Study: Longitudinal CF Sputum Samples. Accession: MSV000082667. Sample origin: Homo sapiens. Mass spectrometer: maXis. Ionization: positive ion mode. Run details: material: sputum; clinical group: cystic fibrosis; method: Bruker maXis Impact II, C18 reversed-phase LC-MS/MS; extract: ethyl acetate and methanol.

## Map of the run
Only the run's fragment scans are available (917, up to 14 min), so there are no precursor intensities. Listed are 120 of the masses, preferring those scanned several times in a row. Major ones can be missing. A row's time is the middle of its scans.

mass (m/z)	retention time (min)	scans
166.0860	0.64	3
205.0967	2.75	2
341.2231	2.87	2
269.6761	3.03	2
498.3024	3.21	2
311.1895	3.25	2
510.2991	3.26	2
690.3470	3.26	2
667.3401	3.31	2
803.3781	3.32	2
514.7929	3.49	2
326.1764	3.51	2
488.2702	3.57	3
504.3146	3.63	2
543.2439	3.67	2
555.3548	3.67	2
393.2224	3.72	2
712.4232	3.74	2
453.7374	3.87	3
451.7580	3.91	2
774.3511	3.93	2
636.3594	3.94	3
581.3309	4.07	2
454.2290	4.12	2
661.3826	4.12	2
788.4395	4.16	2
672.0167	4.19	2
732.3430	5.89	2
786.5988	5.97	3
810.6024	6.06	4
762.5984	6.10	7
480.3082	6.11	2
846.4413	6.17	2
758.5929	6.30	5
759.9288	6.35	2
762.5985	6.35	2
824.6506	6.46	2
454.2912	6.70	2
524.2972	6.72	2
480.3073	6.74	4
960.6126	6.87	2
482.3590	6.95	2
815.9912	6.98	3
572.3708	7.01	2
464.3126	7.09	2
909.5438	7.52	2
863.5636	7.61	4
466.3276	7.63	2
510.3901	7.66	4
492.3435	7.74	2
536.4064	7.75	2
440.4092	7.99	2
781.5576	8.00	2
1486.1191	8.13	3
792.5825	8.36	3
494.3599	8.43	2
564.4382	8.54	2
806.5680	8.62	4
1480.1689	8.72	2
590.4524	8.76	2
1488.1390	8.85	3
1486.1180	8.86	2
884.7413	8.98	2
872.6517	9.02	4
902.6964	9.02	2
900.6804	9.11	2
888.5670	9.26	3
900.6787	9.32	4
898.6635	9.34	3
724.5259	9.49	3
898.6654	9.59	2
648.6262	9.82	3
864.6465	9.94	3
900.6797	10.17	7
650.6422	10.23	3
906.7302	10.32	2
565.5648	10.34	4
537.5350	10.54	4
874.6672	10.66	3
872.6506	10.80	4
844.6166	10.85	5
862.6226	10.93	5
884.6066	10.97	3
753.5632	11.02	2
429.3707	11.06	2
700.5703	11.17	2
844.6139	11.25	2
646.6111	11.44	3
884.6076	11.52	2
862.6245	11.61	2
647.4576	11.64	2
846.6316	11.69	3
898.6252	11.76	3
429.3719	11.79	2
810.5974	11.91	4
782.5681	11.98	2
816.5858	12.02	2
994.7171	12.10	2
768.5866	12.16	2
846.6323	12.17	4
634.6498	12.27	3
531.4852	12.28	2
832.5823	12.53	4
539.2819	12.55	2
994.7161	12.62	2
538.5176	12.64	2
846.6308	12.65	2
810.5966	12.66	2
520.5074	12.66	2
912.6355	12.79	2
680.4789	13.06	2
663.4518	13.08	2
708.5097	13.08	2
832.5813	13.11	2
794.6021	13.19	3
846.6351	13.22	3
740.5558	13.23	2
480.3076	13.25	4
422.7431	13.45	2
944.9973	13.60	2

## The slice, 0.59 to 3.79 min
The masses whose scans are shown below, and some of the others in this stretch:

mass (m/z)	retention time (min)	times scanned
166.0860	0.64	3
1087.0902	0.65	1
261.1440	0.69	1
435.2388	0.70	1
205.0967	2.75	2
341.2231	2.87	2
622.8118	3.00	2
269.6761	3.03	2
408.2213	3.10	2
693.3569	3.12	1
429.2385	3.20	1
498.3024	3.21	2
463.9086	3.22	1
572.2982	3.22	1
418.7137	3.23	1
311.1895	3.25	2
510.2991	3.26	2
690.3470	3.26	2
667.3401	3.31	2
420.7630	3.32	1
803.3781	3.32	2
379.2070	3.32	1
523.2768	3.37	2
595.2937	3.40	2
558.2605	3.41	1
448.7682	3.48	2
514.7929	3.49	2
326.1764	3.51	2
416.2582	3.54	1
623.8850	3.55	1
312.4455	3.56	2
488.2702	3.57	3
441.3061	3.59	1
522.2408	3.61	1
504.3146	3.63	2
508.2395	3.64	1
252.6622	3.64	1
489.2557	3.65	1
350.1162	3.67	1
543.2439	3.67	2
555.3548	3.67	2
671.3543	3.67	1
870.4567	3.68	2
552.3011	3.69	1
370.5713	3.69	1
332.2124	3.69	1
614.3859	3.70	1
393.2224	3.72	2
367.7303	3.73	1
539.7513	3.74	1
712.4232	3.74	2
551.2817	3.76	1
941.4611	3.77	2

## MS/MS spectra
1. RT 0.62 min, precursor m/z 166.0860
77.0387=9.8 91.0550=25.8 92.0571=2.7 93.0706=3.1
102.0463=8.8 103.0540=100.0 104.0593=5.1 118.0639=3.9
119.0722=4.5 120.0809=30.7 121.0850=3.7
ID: C9H11NO2, [M+H]+: Phenylalanine or an isomer (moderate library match). NC(Cc1ccccc1)C(=O)O. Compound class: Carboxylic acids and derivatives.
Peaks: 77.0387 C6H5+ loss of C3H7NO2 | 91.0550 C7H7+ loss of C2H5NO2 | 93.0706 C7H9+ loss of C2H3NO2 | 103.0540 C8H7+ loss of CH5NO2 | 118.0639 C8H8N+ loss of CH4O2 | 120.0809 C8H10N+ loss of CH2O2

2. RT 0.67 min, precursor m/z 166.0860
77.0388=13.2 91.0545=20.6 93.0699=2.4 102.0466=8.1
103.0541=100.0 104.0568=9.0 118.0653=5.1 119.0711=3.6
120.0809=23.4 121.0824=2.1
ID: Neutral formula C9H11NO2 ([M+H]+); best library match Phenylalanine, SMILES c1ccccc1CC(N)C(=O)O. Class: Organic acids and derivatives / Carboxylic acids and derivatives.
Peaks: 77.0388 C6H5+ phenyl | 91.0545 C7H7+ benzyl/tropylium | 93.0699 C7H9+ (piece *Cc1ccccc1) | 103.0541 C8H7+ loss of CH5NO2 | 118.0653 C8H8N+ loss of CH4O2 | 120.0809 C8H10N+ phenylalanine immonium

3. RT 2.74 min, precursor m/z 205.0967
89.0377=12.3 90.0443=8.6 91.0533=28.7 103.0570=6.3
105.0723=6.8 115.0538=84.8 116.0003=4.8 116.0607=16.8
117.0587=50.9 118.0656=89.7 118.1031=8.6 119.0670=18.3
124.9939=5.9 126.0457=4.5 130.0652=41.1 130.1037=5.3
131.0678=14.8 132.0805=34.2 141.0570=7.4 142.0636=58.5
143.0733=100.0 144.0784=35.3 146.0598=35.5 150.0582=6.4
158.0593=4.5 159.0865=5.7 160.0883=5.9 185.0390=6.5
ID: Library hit: Tryptophan; C11H12N2O2; [M+H]+; NC(Cc1c[nH]c2ccccc12)C(=O)O. A positional isomer or stereoisomer could give the same spectrum. (Indoles and derivatives).
Peaks: 89.0377 C7H5+ | 91.0533 C7H7+ | 115.0538 C9H7+ loss of C2H6N2O2 | 118.0656 C8H8N+ (piece *c1c[nH]c2ccccc12) | 130.0652 C9H8N+ indolylmethyl (quinolinium) | 132.0805 C9H10N+ (piece *Cc1c[nH]c2ccccc12) | 143.0733 C10H9N+• | 146.0598 C9H8NO+ loss of C2H5NO

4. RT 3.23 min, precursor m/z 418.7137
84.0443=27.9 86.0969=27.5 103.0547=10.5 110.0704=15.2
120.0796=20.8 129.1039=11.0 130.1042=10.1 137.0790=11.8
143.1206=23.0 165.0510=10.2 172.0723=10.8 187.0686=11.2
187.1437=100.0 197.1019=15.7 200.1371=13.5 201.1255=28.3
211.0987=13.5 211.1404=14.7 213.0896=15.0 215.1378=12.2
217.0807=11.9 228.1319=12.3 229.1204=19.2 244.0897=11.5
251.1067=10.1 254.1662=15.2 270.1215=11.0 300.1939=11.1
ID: Low-mass fragments fit 110.0704 C5H8N3+, 103.0547 C8H7+, 86.0969 C5H12N+, 84.0443 C4H6NO+. Often a marker: 110.0704 (histidine immonium), 86.0969 (leucine or isoleucine immonium), 84.0443 (glutamate or glutamine fragment); isomers are possible.

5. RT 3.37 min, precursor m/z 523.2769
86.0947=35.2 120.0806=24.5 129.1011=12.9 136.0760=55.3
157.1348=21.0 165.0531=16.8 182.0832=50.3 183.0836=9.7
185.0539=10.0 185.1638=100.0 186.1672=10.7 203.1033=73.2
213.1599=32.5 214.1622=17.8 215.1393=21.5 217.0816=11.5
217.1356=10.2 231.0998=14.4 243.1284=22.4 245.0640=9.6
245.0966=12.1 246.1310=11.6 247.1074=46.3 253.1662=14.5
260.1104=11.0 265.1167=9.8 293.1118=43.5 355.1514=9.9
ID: Likely formula C25H38N4O8 ([M+H]+, ion C25H39N4O8+). (p = 0.93). Likely class: Polypeptides.
Peaks: 120.0806 C8H10N+ | 129.1011 C6H13N2O+ | 136.0760 C8H10NO+ | 165.0531 C7H7N3O2+• | 182.0832 C12H10N2+• | 185.1638 C10H21N2O+ | 203.1033 C8H15N2O4+ | 213.1599 C11H21N2O2+ | 215.1393 C10H19N2O3+ | 217.0816 C8H13N2O5+ | 243.1284 C6H19N4O6+ | 245.0640 C10H13O7+ | 247.1074 C13H15N2O3+ | 253.1662 C12H21N4O2+ | 260.1104 C9H16N4O5+• | 265.1167 C13H17N2O4+ | 293.1118 C14H17N2O5+ | 355.1514 C16H23N2O7+

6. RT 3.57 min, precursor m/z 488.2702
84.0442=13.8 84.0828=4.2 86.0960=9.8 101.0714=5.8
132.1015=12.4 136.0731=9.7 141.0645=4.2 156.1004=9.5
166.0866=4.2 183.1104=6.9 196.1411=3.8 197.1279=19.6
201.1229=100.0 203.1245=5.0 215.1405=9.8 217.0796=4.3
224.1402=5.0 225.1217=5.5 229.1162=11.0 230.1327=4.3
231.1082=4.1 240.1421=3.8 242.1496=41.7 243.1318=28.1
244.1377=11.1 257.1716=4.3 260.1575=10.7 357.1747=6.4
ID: Likely formula C21H37N5O8 ([M+H]+, ion C21H38N5O8+). (p = 0.91).
Peaks: 84.0442 C4H6NO+ | 86.0960 C5H12N+ | 101.0714 C4H9N2O+ | 132.1015 C6H14NO2+ | 166.0866 C9H12NO2+ | 197.1279 C10H17N2O2+ | 201.1229 C9H17N2O3+ | 231.1082 C8H15N4O4+ | 242.1496 C11H20N3O3+ | 357.1747 C15H25N4O6+

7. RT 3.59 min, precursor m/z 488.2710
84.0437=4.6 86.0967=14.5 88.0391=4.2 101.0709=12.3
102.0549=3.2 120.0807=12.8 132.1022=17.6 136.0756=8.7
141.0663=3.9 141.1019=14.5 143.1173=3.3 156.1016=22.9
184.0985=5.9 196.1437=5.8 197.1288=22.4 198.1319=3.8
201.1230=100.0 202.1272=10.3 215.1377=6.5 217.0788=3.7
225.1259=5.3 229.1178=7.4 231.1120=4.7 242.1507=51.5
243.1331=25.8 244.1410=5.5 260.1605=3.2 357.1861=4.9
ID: Likely formula C21H37N5O8 ([M+H]+, ion C21H38N5O8+). (p = 0.93).
Peaks: 84.0437 C4H6NO+ | 86.0967 C5H12N+ | 88.0391 C3H6NO2+ | 101.0709 C4H9N2O+ | 120.0807 C8H10N+ | 132.1022 C6H14NO2+ | 136.0756 C8H10NO+ | 141.1019 C7H13N2O+ | 156.1016 C8H14NO2+ | 196.1437 C10H18N3O+ | 197.1288 C10H17N2O2+ | 201.1230 C9H17N2O3+ | 215.1377 C10H19N2O3+ | 225.1259 C16H17O+ | 229.1178 C10H17N2O4+ | 231.1120 C13H15N2O2+ | 243.1331 C11H19N2O4+

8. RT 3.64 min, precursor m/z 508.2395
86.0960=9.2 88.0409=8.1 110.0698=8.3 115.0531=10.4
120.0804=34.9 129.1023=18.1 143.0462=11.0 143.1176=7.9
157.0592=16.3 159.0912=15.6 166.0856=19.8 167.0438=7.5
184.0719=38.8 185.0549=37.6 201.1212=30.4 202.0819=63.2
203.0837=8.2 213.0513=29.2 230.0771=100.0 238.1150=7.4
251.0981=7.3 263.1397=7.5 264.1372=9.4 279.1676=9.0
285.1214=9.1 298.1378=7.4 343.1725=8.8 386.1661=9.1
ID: Low-mass fragments fit 159.0912 C10H11N2+, 120.0804 C8H10N+, 86.0960 C5H12N+. Often a marker: 159.0912 (tryptophan immonium), 120.0804 (phenylalanine immonium); isomers are possible.

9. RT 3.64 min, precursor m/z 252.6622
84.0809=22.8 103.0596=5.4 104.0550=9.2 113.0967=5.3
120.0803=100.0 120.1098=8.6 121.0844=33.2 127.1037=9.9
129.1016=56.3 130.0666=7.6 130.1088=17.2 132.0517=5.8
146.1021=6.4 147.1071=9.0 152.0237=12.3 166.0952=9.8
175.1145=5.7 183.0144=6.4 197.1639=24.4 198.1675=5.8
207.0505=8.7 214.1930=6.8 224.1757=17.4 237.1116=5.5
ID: Unknown.

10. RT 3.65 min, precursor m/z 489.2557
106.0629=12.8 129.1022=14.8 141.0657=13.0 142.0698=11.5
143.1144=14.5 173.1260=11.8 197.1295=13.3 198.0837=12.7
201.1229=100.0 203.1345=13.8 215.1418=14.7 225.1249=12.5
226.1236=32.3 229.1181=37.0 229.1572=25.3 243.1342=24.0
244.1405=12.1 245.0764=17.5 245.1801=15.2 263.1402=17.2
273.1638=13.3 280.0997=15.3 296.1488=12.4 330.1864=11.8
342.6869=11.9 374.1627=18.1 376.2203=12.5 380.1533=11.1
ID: Likely formula C21H36N4O9 ([M+H]+, ion C21H37N4O9+). This scan alone may not settle the call. (p = 0.81).
Peaks: 129.1022 C6H13N2O+ | 141.0657 C6H9N2O2+ | 201.1229 C9H17N2O3+ | 215.1418 C15H19O+ | 225.1249 C14H15N3+• | 226.1236 C15H16NO+ | 229.1181 C10H17N2O4+ | 229.1572 C16H21O+ | 243.1342 C11H19N2O4+ | 245.0764 C9H13N2O6+ | 263.1402 C14H19N2O3+ | 296.1488 C15H22NO5+ | 330.1864 C11H28N3O8+ | 376.2203 C20H30N3O4+ | 380.1533 C13H24N4O9+•

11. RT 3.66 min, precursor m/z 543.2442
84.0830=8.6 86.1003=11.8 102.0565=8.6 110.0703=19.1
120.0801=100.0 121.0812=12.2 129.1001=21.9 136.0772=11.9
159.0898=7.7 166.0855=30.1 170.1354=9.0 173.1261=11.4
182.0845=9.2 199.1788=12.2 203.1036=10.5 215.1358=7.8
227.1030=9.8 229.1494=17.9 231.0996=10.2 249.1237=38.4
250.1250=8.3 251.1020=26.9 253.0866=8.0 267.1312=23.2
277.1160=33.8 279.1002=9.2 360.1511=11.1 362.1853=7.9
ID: Likely formula C27H34N4O8 ([M+H]+, ion C27H35N4O8+). (p = 0.91).
Peaks: 110.0703 C5H8N3+ | 120.0801 C8H10N+ | 166.0855 C9H12NO2+ | 199.1788 C11H23N2O+ | 203.1036 C11H13N3O+• | 227.1030 C10H15N2O4+ | 249.1237 C13H17N2O3+ | 251.1020 C12H15N2O4+ | 253.0866 C16H13O3+ | 277.1160 C14H17N2O4+ | 279.1002 C18H15O3+ | 360.1511 C15H24N2O8+• | 362.1853 C22H24N3O2+
Chance of each structure for C27H34N4O8 [M+H]+: 0.16 CC(O)C(NC(=O)C(CCC(=O)O)NC(=O)C(N)Cc1ccccc1)C(=O)NC(Cc1ccccc1)C(=O)O (in silico) | 0.84 other

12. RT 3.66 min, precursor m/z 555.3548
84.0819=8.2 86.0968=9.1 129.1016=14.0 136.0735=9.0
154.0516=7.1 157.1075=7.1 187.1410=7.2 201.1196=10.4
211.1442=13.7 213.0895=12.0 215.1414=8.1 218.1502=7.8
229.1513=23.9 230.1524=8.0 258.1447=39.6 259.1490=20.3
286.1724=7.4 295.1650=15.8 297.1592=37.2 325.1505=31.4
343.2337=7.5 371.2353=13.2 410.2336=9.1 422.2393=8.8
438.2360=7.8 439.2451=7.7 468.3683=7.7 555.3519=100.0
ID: Low-mass fragments fit 157.1075 C6H13N4O+, 86.0968 C5H12N+. Often a marker: 86.0968 (leucine or isoleucine immonium); isomers are possible.

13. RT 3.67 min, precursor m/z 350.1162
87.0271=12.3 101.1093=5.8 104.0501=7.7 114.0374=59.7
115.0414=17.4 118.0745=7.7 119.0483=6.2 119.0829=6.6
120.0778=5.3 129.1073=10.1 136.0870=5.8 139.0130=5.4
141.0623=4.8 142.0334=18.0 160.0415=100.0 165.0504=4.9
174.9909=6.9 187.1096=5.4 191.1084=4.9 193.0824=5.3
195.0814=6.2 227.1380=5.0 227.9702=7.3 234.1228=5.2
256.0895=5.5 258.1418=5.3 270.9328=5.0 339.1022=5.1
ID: Likely Ampicillin, CC1(C)SC2C(NC(=O)C(N)c3ccccc3)C(=O)N2C1C(=O)O or a close isomer (C16H19N3O4S, [M+H]+). (p = 0.78).
Peaks: 87.0271 C4H7S+ | 104.0501 C7H6N+ | 114.0374 C5H8NS+ | 119.0483 C8H7O+ | 136.0870 C7H10N3+ | 139.0130 C5H3N2O3+ | 160.0415 C6H10NO2S+ | 234.1228 C12H16N3O2+ | 256.0895 C14H14N3S+ loss of C2H6O4
Chance of each structure for C16H19N3O4S [M+H]+: 0.35 Ampicillin, CC1(C)SC2C(NC(=O)C(N)c3ccccc3)C(=O)N2C1C(=O)O | 0.65 other

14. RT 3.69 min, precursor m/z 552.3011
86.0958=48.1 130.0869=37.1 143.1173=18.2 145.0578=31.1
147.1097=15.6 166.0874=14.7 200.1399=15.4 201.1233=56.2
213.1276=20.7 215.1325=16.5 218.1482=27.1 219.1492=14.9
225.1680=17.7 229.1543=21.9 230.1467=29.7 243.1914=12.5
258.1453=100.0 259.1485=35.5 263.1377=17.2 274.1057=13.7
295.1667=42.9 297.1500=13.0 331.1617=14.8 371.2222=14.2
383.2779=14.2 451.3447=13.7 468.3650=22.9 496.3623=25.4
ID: Tentative composition C26H42N5O8+. (p = 0.56).
Peaks: 86.0958 C5H12N+ | 130.0869 C6H12NO2+ | 143.1173 C7H15N2O+ | 200.1399 C9H18N3O2+ | 201.1233 C9H17N2O3+ | 213.1276 C15H17O+ | 218.1482 C9H20N3O3+ | 219.1492 C13H19N2O+ | 229.1543 C11H21N2O3+ | 258.1453 C11H20N3O4+ | 263.1377 C14H19N2O3+ | 274.1057 C15H16NO4+ | 297.1500 C22H19N+• | 331.1617 C13H23N4O6+

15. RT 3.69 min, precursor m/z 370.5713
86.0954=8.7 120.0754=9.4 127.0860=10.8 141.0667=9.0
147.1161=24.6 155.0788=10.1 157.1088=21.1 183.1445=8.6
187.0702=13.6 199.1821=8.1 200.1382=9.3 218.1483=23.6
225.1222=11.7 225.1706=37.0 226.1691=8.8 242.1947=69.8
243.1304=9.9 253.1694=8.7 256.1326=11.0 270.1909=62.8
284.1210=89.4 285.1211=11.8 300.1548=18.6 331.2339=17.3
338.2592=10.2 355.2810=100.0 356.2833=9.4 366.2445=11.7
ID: Low-mass fragments fit 147.1161 C11H15+, 86.0954 C5H12N+.

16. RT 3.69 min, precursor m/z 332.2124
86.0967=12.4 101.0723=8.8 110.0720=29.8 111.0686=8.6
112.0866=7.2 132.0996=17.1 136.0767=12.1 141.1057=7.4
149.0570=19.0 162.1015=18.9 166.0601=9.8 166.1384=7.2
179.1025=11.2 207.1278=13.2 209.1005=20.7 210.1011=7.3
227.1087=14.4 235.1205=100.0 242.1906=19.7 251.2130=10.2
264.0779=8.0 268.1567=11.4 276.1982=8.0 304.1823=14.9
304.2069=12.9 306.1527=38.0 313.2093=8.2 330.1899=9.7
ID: Precursor loses C2H4 to 304.1823. Low-mass fragments fit 162.1015 C9H12N3+, 86.0967 C5H12N+.

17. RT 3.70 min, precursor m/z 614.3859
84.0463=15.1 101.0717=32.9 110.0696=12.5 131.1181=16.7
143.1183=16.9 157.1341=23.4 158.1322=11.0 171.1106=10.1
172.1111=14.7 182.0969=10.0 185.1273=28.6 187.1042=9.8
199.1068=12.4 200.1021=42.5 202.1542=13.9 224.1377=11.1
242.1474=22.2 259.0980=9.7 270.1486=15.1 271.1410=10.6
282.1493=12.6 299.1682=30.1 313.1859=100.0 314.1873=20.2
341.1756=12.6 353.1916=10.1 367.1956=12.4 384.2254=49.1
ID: Tentative composition C28H52N7O8+. (p = 0.57).
Peaks: 101.0717 C4H9N2O+ | 131.1181 C6H15N2O+ | 143.1183 C7H15N2O+ | 157.1341 C8H17N2O+ | 172.1111 C12H14N+ | 182.0969 C13H12N+ | 185.1273 C9H17N2O2+ | 199.1068 C9H15N2O3+ | 200.1021 C8H14N3O3+ | 202.1542 C9H20N3O2+ | 242.1474 C9H18N6O2+• | 270.1486 C17H20NO2+ | 282.1493 C18H20NO2+ | 341.1756 C10H25N6O7+ | 367.1956 C17H27N4O5+
Chance of each structure for C28H51N7O8 [M+H]+: 0.06 CCC(C)C(NC(=O)C(NC(=O)C(C)NC(=O)C(C)N)C(C)C)C(=O)NC(CCC(N)=O)C(=O)NC(CC(C)C)C(=O)O | 0.05 CC(C)CC(N)C(=O)NC(CCC(N)=O)C(=O)NC(C)C(=O)NC(C(=O)NC(C)C(=O)NC(CC(C)C)C(=O)O)C(C)C (in silico) | 0.89 other

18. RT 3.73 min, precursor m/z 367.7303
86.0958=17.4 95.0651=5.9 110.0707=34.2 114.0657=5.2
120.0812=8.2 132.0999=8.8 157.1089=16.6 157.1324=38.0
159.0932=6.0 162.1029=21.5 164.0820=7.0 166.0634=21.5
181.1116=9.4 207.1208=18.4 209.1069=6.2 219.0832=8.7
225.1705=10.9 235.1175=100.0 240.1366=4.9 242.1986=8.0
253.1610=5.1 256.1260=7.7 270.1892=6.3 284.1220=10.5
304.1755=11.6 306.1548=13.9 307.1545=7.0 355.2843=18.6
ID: Low-mass fragments fit 120.0812 C8H10N+, 110.0707 C5H8N3+, 86.0958 C5H12N+. Often a marker: 110.0707 (histidine immonium), 86.0958 (leucine or isoleucine immonium); isomers are possible.

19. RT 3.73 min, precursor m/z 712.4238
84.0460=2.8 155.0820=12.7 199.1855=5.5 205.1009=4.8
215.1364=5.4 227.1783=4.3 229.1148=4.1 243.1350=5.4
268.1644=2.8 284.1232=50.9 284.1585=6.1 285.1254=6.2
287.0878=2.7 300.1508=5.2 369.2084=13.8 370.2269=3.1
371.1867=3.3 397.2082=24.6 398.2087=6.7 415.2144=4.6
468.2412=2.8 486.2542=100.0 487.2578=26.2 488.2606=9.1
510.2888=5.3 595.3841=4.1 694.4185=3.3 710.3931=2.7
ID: Likely formula C33H57N7O10 ([M+H]+, ion C33H58N7O10+). (p = 0.91). Likely class: Carboxylic acids and derivatives.
Peaks: 155.0820 C7H11N2O2+ | 205.1009 C16H13+ | 227.1783 C17H23+ | 229.1148 C5H17N4O6+ | 415.2144 C13H31N6O9+ | 486.2542 C21H36N5O8+

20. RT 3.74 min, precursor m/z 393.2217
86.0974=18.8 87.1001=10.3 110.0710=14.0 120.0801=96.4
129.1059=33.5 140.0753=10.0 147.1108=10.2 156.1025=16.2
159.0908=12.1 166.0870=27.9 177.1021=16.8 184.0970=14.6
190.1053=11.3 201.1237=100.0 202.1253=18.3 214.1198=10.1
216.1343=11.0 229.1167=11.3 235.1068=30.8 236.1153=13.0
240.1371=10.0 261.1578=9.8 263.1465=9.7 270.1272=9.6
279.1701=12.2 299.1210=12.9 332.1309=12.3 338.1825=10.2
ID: Low-mass fragments fit 166.0870 C9H12NO2+, 159.0908 C10H11N2+, 156.1025 C8H14NO2+, 120.0801 C8H10N+. Often a marker: 120.0801 (phenylalanine immonium); isomers are possible.

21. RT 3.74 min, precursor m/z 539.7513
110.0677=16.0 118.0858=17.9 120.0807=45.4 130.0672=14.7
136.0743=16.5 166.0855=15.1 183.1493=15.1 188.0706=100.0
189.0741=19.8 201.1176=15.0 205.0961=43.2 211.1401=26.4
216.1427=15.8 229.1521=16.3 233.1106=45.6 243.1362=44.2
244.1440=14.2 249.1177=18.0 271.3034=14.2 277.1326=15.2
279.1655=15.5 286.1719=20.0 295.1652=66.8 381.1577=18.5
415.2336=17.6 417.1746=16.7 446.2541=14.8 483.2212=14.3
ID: Low-mass fragments fit 120.0807 C8H10N+, 118.0858 C5H12NO2+. Often a marker: 120.0807 (phenylalanine immonium); isomers are possible.

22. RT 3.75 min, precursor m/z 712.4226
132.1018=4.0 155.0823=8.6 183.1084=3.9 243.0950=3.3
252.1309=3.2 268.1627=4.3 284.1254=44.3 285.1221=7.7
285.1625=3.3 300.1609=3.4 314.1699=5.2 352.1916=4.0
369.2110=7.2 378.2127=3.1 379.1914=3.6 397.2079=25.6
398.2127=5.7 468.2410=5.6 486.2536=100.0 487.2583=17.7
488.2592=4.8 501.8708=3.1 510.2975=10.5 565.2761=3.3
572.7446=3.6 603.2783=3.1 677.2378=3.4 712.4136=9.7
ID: Likely formula C33H57N7O10 ([M+H]+, ion C33H58N7O10+). (p = 0.89).
Peaks: 132.1018 C6H14NO2+ | 285.1221 C16H17N2O3+ | 468.2410 C16H34N7O9+

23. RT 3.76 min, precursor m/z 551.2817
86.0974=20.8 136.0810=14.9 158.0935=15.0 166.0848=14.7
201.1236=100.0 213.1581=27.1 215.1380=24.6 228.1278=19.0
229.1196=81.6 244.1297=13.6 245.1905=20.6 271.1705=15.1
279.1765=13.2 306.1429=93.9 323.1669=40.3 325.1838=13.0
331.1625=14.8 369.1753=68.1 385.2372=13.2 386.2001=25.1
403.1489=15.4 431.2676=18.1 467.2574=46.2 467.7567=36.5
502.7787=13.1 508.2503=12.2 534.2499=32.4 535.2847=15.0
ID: Tentative composition C25H39N6O8+. (p = 0.58).
Peaks: 201.1236 C9H17N2O3+ | 215.1380 C10H19N2O3+ | 229.1196 C11H13N6+ | 244.1297 C10H18N3O4+ | 245.1905 C17H25O+ | 279.1765 C9H23N6O4+ | 323.1669 C10H23N6O6+ | 369.1753 C16H25N4O6+ | 386.2001 C16H28N5O6+ | 403.1489 C20H23N2O7+ | 467.2574 C21H35N6O6+ loss of C4H4O2 | 508.2503 C24H36N4O8+•

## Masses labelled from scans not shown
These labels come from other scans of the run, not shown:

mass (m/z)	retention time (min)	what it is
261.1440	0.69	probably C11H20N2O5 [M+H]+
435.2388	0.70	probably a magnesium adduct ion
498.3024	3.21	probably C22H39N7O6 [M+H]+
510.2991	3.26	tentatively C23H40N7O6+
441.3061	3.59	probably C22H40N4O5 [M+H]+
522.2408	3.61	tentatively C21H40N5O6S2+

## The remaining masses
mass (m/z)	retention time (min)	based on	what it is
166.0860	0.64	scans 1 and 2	putatively Phenylalanine, C9H11NO2 [M+H]+
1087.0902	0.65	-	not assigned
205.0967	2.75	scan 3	putatively Tryptophan, C11H12N2O2 [M+H]+
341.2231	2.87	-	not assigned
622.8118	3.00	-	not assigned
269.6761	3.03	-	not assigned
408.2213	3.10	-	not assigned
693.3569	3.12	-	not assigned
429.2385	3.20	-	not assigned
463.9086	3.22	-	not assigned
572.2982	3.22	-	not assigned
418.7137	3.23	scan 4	not assigned
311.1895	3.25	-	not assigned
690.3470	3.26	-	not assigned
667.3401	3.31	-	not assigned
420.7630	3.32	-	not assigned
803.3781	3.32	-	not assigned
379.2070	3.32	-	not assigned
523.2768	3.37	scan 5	probably C25H38N4O8 [M+H]+
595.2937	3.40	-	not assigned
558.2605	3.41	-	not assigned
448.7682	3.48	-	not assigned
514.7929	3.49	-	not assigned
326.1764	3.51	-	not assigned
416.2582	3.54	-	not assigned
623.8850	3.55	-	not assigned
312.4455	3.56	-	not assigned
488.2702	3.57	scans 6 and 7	probably C21H37N5O8 [M+H]+
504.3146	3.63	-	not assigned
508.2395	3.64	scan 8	not assigned
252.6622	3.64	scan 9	not assigned
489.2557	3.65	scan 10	probably C21H36N4O9 [M+H]+
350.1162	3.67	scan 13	likely Ampicillin or an isomer, C16H19N3O4S [M+H]+
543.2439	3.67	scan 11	probably C27H34N4O8 [M+H]+
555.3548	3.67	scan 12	not assigned
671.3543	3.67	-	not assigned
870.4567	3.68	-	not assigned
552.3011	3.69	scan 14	tentatively C26H42N5O8+
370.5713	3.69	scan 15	not assigned
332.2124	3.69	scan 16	not assigned
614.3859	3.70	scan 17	tentatively C28H52N7O8+
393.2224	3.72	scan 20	not assigned
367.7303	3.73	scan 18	not assigned
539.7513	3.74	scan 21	not assigned
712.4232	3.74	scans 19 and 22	probably C33H57N7O10 [M+H]+
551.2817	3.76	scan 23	tentatively C25H39N6O8+
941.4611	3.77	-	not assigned